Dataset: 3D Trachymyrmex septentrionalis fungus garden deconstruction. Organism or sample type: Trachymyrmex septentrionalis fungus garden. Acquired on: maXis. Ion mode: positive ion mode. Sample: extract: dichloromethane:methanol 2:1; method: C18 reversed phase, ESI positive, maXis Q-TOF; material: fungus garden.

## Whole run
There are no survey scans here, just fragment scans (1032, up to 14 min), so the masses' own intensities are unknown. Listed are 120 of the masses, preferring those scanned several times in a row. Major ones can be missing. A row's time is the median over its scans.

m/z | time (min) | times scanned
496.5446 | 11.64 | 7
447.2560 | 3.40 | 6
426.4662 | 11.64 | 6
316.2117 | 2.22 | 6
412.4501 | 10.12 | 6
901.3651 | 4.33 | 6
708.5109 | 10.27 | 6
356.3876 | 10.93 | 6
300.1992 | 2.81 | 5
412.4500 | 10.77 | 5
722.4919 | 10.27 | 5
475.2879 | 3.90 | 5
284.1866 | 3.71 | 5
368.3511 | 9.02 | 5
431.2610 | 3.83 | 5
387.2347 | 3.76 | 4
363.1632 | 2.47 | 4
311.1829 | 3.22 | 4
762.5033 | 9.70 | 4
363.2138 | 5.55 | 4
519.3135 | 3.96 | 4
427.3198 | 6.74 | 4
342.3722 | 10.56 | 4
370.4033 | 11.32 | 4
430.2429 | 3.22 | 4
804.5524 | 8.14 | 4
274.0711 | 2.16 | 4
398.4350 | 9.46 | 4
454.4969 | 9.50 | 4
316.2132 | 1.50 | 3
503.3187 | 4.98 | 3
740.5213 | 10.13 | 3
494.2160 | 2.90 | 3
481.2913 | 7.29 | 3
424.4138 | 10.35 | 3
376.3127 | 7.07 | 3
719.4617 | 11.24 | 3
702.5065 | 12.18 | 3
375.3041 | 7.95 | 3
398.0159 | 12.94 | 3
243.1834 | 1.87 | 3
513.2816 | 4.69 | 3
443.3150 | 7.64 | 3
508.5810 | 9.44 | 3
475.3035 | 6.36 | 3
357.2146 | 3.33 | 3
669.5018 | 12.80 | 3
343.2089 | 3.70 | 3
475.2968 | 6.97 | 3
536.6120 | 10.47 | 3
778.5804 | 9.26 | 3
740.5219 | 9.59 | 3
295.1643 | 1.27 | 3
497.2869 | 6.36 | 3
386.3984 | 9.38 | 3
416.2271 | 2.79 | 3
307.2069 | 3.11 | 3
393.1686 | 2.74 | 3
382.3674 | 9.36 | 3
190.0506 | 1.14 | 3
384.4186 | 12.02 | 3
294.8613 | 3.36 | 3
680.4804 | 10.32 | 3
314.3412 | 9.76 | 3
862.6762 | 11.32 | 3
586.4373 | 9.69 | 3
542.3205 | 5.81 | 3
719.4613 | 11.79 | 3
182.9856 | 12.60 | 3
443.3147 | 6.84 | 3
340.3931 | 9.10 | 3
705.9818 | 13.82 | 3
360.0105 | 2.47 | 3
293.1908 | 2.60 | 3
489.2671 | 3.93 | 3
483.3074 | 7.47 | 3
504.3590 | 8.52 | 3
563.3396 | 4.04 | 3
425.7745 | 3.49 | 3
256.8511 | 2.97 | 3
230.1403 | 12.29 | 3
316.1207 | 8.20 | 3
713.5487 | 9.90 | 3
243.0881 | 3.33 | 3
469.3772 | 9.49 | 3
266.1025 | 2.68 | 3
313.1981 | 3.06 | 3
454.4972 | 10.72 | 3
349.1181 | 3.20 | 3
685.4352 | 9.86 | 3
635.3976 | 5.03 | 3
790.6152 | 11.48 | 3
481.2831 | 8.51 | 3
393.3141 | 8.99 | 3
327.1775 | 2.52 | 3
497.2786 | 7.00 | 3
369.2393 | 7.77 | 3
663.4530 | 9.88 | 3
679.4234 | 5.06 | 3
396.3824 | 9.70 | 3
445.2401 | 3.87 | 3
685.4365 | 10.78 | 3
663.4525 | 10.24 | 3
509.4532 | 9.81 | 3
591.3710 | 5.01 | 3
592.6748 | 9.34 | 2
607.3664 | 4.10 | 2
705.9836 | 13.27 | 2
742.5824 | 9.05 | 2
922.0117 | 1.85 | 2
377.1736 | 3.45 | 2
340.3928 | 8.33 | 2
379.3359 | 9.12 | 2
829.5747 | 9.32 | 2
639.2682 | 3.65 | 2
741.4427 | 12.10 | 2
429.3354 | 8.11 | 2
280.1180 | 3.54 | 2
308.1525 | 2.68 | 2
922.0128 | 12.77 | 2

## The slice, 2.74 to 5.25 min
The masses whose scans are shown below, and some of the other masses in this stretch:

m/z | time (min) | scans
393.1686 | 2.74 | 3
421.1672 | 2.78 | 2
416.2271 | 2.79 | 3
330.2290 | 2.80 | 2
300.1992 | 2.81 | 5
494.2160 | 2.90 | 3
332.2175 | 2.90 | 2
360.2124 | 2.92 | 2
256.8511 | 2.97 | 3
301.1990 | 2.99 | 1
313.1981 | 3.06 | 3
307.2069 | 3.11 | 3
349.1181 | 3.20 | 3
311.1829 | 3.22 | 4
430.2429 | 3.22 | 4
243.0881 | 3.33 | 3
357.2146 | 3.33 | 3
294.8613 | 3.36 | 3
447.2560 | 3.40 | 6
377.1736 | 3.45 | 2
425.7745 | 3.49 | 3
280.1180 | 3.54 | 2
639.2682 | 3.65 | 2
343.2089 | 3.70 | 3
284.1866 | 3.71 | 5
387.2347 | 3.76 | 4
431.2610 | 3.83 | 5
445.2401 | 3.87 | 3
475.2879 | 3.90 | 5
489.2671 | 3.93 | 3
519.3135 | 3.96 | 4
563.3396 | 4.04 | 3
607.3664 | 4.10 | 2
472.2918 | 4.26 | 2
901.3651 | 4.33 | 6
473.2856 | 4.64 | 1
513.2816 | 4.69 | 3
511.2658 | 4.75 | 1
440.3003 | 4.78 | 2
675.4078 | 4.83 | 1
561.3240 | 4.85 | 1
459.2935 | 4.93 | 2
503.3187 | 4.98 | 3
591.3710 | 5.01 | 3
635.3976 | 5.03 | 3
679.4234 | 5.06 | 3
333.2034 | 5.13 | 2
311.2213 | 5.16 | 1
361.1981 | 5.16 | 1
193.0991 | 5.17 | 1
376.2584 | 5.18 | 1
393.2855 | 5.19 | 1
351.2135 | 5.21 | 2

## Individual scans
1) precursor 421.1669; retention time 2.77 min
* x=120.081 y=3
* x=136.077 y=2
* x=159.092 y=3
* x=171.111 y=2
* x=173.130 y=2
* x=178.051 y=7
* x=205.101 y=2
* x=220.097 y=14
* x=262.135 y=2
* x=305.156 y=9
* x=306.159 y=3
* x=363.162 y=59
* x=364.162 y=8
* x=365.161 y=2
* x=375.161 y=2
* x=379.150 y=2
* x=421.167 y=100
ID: Low-mass fragments fit 159.092 C10H11N2+, 120.081 C8H10N+. Formula candidates: C23H22FN4O3+, score 0.14. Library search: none.

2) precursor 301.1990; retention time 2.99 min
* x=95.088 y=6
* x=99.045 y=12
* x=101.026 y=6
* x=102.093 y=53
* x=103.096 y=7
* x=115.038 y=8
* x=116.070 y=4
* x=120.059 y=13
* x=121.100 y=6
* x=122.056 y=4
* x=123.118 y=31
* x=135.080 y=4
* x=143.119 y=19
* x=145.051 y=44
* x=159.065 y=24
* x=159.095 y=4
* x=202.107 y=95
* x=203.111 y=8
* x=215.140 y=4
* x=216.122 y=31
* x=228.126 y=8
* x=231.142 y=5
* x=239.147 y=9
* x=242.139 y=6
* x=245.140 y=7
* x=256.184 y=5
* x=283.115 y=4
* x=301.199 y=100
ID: Low-mass fragments fit 123.118 C9H15+, 99.045 C5H7O2+. No formula scored well. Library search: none.

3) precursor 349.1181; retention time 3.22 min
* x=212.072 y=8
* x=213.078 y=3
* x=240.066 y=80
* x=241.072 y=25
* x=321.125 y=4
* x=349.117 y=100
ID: Likely formula C20H16N2O4 ([M+H]+, ion C20H17N2O4+). (p = 0.95).
Peak formulas, by exact mass:
  212.072: C13H10NO2+
  240.066: C14H10NO3+
  321.125: C19H17N2O3+ (loss of CO)
  349.117: precursor

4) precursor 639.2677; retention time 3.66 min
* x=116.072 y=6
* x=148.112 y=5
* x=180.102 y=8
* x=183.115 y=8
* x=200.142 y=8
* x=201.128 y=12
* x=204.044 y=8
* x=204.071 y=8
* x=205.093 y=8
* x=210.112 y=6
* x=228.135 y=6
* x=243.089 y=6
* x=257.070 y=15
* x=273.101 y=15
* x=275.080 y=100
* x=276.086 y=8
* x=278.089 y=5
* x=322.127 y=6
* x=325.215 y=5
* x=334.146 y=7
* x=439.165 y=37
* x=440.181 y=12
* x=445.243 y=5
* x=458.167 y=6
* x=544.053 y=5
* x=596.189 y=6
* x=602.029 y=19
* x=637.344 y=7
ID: Level 4: C35H37F3N2O6 | [M+H]+.
Peak formulas, by exact mass:
  148.112: C10H14N+
  180.102: C10H14NO2+
  183.115: C6H16FN2O3+
  275.080: C15H10F3N2+

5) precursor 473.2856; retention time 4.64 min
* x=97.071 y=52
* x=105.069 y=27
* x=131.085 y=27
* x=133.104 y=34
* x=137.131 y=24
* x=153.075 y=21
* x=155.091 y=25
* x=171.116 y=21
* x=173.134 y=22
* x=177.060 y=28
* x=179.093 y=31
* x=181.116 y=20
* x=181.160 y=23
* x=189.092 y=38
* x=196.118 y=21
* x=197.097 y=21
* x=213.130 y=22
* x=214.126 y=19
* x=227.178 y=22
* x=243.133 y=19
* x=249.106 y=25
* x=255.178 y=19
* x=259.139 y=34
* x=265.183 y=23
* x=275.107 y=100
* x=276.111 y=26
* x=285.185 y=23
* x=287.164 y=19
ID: Low-mass fragments fit 173.134 C13H17+. No formula scored well. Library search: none.

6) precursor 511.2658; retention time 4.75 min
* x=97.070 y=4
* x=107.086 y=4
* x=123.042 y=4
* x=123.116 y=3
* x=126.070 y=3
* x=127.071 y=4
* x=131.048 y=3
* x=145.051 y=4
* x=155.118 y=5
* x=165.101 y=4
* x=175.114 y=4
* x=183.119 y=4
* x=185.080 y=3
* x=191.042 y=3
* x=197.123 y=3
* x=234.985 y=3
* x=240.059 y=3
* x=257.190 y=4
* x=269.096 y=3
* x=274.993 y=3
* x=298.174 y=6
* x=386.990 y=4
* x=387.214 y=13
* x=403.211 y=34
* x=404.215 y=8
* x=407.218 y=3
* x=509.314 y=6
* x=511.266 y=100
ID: Low-mass fragments fit 107.086 C8H11+. No formula scored well. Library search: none.

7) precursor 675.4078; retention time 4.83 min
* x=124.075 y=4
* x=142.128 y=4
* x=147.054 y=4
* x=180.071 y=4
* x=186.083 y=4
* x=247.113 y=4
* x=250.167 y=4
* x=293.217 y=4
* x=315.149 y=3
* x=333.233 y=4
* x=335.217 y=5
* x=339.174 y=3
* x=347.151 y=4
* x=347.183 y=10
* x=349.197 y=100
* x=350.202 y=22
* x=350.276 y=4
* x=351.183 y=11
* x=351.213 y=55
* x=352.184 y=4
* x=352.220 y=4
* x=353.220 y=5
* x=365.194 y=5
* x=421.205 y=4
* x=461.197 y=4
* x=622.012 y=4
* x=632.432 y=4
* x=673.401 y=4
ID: Best ion formula, uncertain: C36H60NaO10+. (p = 0.59).
Peak formulas, by exact mass:
  347.151: C19H23O6+
  349.197: C27H25+
  351.183: C19H27O6+
  351.213: C27H27+
  353.220: C16H33O8+
  365.194: C18H30NaO6+
  421.205: C17H34NaO10+

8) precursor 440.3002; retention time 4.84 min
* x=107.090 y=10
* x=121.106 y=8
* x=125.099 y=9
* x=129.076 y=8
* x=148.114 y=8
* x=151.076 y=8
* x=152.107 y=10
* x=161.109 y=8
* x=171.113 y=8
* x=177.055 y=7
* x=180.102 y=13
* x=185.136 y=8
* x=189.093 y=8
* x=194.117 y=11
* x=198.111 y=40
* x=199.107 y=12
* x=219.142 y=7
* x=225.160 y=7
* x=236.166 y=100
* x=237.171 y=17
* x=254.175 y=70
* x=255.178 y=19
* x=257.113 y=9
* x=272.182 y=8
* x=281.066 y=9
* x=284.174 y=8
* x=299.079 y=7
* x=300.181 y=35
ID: Best ion formula, uncertain: C24H42NO6+. (p = 0.69).
Peak formulas, by exact mass:
  151.076: C9H11O2+
  152.107: C9H14NO+
  177.055: C10H9O3+
  180.102: C10H14NO2+
  189.093: C12H13O2+
  236.166: C14H22NO2+
  254.175: C14H24NO3+
  300.181: C15H26NO5+

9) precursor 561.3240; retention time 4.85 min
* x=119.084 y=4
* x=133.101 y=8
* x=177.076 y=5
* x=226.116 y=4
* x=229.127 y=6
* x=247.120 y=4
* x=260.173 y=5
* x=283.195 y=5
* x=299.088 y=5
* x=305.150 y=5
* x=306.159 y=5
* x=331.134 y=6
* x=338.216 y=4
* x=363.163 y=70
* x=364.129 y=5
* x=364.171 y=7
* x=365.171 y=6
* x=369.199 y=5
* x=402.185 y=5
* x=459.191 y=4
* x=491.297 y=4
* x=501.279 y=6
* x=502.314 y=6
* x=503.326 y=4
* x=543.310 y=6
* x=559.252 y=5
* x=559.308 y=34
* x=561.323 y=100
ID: Low-mass fragments fit 133.101 C10H13+. No formula scored well. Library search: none.

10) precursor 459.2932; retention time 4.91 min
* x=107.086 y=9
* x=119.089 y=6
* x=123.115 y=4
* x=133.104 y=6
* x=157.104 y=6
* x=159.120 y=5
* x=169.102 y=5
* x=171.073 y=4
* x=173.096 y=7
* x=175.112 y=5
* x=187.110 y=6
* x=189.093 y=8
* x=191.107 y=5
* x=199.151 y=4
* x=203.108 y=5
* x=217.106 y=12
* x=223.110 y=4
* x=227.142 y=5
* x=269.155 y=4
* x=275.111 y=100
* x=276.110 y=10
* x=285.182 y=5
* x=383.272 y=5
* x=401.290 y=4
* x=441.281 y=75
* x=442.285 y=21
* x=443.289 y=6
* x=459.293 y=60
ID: Likely formula C22H44O8 ([M+Na]+, ion C22H44NaO8+). (p = 0.79).
Peak formulas, by exact mass:
  107.086: C8H11+
  169.102: C13H13+
  173.096: C12H13O+
  175.112: C12H15O+
  191.107: C12H15O2+
  203.108: C13H15O2+
  217.106: C8H18NaO5+
  275.111: C10H20NaO7+
  441.281: C22H42NaO7+ (loss of H2O)
  459.293: precursor

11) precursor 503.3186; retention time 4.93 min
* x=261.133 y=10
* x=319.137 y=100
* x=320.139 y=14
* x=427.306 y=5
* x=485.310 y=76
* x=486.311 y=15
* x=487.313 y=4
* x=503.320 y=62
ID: Likely formula C24H48O9 ([M+Na]+, ion C24H48NaO9+). (p = 0.83).
Peak formulas, by exact mass:
  319.137: C12H24NaO8+
  485.310: C24H46NaO8+ (loss of H2O)
  503.320: precursor

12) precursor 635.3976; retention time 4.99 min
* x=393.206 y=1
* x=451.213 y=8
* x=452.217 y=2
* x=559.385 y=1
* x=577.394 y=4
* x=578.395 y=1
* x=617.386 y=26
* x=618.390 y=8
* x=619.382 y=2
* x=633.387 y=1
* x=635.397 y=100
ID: Formula candidates: C39H55O7+, score 0.54. Top candidate: [M+H]+ of C39H54O7. Under C39H55O7+: peaks explained: 617.386 C39H53O6+, 577.394 C37H53O5+, 451.213 C27H31O6+. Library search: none.

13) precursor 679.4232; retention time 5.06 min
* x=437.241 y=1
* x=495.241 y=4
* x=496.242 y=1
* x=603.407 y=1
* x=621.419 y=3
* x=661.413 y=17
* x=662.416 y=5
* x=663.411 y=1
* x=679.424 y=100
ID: Precursor loses H2O to 661.413. Formula candidates: C41H59O8+, score 0.51. Top candidate: [M+H]+ of C41H58O8. Under C41H59O8+: peaks explained: 661.413 C41H57O7+, 621.419 C39H57O6+, 495.241 C29H35O7+. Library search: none.

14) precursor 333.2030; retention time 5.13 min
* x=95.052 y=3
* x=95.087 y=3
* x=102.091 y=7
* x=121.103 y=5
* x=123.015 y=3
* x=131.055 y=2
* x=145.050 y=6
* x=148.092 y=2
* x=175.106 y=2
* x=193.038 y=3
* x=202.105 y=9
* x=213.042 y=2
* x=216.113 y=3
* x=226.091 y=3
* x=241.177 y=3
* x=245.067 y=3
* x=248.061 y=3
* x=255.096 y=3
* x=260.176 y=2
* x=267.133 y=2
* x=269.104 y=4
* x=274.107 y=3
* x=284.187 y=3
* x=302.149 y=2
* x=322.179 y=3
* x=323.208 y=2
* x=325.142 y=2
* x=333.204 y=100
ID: Composition C18H30NaO4+; not identified further. This ion alone may not settle the call.

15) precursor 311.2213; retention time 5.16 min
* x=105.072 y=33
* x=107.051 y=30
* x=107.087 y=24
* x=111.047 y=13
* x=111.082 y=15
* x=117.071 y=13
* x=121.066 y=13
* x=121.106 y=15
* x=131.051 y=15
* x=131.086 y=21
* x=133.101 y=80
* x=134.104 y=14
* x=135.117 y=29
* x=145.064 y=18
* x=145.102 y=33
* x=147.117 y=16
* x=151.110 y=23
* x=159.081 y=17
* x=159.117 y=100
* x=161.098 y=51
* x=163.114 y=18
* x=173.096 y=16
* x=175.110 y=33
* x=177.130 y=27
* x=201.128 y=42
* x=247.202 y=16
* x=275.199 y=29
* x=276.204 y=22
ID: Best ion formula, uncertain: C18H31O4+. This ion alone may not settle the call.

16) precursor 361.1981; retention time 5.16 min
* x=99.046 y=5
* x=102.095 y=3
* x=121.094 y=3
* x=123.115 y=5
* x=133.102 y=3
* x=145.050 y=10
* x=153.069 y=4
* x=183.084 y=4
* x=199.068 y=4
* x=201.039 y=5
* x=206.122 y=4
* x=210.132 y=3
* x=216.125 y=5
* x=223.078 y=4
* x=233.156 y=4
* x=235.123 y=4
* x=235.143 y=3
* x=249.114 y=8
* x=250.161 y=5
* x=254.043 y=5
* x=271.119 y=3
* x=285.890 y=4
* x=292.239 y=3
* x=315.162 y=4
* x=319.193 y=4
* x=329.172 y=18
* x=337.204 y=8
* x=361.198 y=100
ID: Precursor loses CH4O to 329.172. Low-mass fragments fit 133.102 C10H13+. No formula scored well. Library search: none.

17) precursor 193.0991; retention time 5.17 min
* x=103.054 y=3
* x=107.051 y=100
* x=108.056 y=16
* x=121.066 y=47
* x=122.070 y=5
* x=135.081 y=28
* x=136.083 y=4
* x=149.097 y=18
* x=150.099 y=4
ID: Low-mass fragments fit 149.097 C10H13O+, 135.081 C9H11O+, 121.066 C8H9O+. No formula scored well. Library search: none.

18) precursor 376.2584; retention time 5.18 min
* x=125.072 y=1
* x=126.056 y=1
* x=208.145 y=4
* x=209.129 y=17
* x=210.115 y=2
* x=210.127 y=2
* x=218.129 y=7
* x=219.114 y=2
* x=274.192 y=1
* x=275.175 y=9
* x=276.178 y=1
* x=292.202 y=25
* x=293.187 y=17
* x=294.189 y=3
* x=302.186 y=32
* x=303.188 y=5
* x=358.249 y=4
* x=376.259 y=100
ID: Likely CC(C)(C)C(=O)Nc1cc(NC(=O)C(C)(C)C)cc(NC(=O)C(C)(C)C)c1 (C21H33N3O3, [M+H]+). (p = 0.71). Class: Benzene and substituted derivatives.
Peak formulas, by exact mass:
  208.145: C11H18N3O+
  209.129: C11H17N2O2+
  218.129: C12H16N3O+
  219.114: C12H15N2O2+
  274.192: C16H24N3O+
  275.175: C16H23N2O2+ from *c1cc(NC(=O)C(C)(C)C)cc(NC(=O)C(C)(C)C)c1
  292.202: C16H26N3O2+ from *Nc1cc(NC(=O)C(C)(C)C)cc(NC(=O)C(C)(C)C)c1
  293.187: C16H25N2O3+ (loss of C5H9N)
  302.186: C17H24N3O2+ (loss of C4H10O)
  358.249: C21H32N3O2+ (loss of H2O)
  376.259: precursor
Candidates for C21H33N3O3 [M+H]+, with the chance of each:
  CC(C)(C)C(=O)Nc1cc(NC(=O)C(C)(C)C)cc(NC(=O)C(C)(C)C)c1: 0.71
  none of these: 0.29

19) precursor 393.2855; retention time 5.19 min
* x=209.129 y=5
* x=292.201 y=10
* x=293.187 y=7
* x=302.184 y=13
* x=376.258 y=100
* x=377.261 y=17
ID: Appears at about the same time as scan 18, and the two masses fit one molecule, C21H33N3O3, as [M+H]+ there and [M+NH4]+ here. So this ion is probably C21H37N4O3+.

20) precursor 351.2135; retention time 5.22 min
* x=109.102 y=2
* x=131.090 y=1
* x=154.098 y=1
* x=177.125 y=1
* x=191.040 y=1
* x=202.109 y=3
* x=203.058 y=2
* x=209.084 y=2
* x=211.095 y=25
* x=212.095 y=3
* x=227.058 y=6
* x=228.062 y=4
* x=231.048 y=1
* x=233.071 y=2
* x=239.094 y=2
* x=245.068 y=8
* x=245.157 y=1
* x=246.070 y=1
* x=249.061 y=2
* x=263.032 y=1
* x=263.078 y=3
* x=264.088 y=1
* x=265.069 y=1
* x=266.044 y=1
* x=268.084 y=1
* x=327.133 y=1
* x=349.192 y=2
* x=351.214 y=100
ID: A weak lead: FA 18:2;O3, C18H32O5, [M+Na]+.

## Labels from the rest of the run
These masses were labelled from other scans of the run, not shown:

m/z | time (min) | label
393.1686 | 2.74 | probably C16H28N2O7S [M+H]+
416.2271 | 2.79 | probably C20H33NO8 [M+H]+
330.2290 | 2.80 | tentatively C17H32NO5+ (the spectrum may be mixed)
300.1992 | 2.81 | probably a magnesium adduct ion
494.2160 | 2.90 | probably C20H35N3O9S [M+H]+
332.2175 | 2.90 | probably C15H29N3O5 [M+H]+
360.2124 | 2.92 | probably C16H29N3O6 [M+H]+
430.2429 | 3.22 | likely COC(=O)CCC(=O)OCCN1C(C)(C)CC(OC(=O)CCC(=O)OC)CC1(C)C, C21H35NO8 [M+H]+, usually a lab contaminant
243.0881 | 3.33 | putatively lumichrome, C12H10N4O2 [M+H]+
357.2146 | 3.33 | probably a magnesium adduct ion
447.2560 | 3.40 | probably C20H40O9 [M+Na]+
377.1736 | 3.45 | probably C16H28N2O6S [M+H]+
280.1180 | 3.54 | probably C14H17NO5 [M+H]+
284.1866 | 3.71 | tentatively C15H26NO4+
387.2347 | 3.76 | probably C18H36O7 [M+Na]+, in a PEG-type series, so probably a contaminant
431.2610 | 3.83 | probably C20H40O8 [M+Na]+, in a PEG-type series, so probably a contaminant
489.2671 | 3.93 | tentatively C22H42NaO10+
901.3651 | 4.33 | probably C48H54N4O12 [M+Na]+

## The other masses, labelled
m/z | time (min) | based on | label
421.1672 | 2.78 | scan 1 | not assigned
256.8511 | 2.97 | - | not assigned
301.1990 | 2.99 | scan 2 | not assigned
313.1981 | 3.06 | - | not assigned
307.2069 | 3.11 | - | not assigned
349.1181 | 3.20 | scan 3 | probably C20H16N2O4 [M+H]+
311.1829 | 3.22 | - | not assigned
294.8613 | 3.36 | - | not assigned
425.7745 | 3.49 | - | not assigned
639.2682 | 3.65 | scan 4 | probably C35H37F3N2O6 [M+H]+
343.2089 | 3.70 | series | likely an ethoxylated polymer, one of a series with steps of C2H4O
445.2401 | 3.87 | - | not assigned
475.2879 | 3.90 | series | likely an ethoxylated polymer, one of a series with steps of C2H4O
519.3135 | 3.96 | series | likely an ethoxylated polymer, one of a series with steps of C2H4O
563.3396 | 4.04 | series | likely an ethoxylated polymer, one of a series with steps of C2H4O
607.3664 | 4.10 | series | likely an ethoxylated polymer, one of a series with steps of C2H4O
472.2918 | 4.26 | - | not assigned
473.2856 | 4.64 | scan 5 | not assigned
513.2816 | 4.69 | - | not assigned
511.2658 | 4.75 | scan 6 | not assigned
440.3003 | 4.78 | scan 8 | tentatively C24H42NO6+
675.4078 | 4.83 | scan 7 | tentatively C36H60NaO10+
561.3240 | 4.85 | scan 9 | not assigned
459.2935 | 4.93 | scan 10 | probably C22H44O8 [M+Na]+, in a PEG-type series, so probably a contaminant
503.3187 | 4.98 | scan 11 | probably C24H48O9 [M+Na]+, in a PEG-type series, so probably a contaminant
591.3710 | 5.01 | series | likely an ethoxylated polymer, one of a series with steps of C2H4O
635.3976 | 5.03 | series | likely an ethoxylated polymer, one of a series with steps of C2H4O
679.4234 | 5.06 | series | likely an ethoxylated polymer, one of a series with steps of C2H4O
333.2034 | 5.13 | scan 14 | probably C18H30NaO4+
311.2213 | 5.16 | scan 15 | tentatively C18H31O4+
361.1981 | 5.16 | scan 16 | not assigned
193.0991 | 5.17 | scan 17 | not assigned
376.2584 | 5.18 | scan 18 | likely CC(C)(C)C(=O)Nc1cc(NC(=O)C(C)(C)C)cc(NC(=O)C(C)(C)C)c1, C21H33N3O3 [M+H]+, usually a lab contaminant
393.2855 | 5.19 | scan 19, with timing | probably [M+NH4]+ of the molecule that gives 376.2584 (C21H33N3O3), usually a lab contaminant
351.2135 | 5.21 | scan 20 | tentatively FA 18:2;O3, C18H32O5 [M+Na]+

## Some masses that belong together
- At 5.18 min, 2 masses probably come from one molecule, likely CC(C)(C)C(=O)Nc1cc(NC(=O)C(C)(C)C)cc(NC(=O)C(C)(C)C)c1 (C21H33N3O3), usually a lab contaminant: 376.2584 [M+H]+ and 393.2855 [M+NH4]+.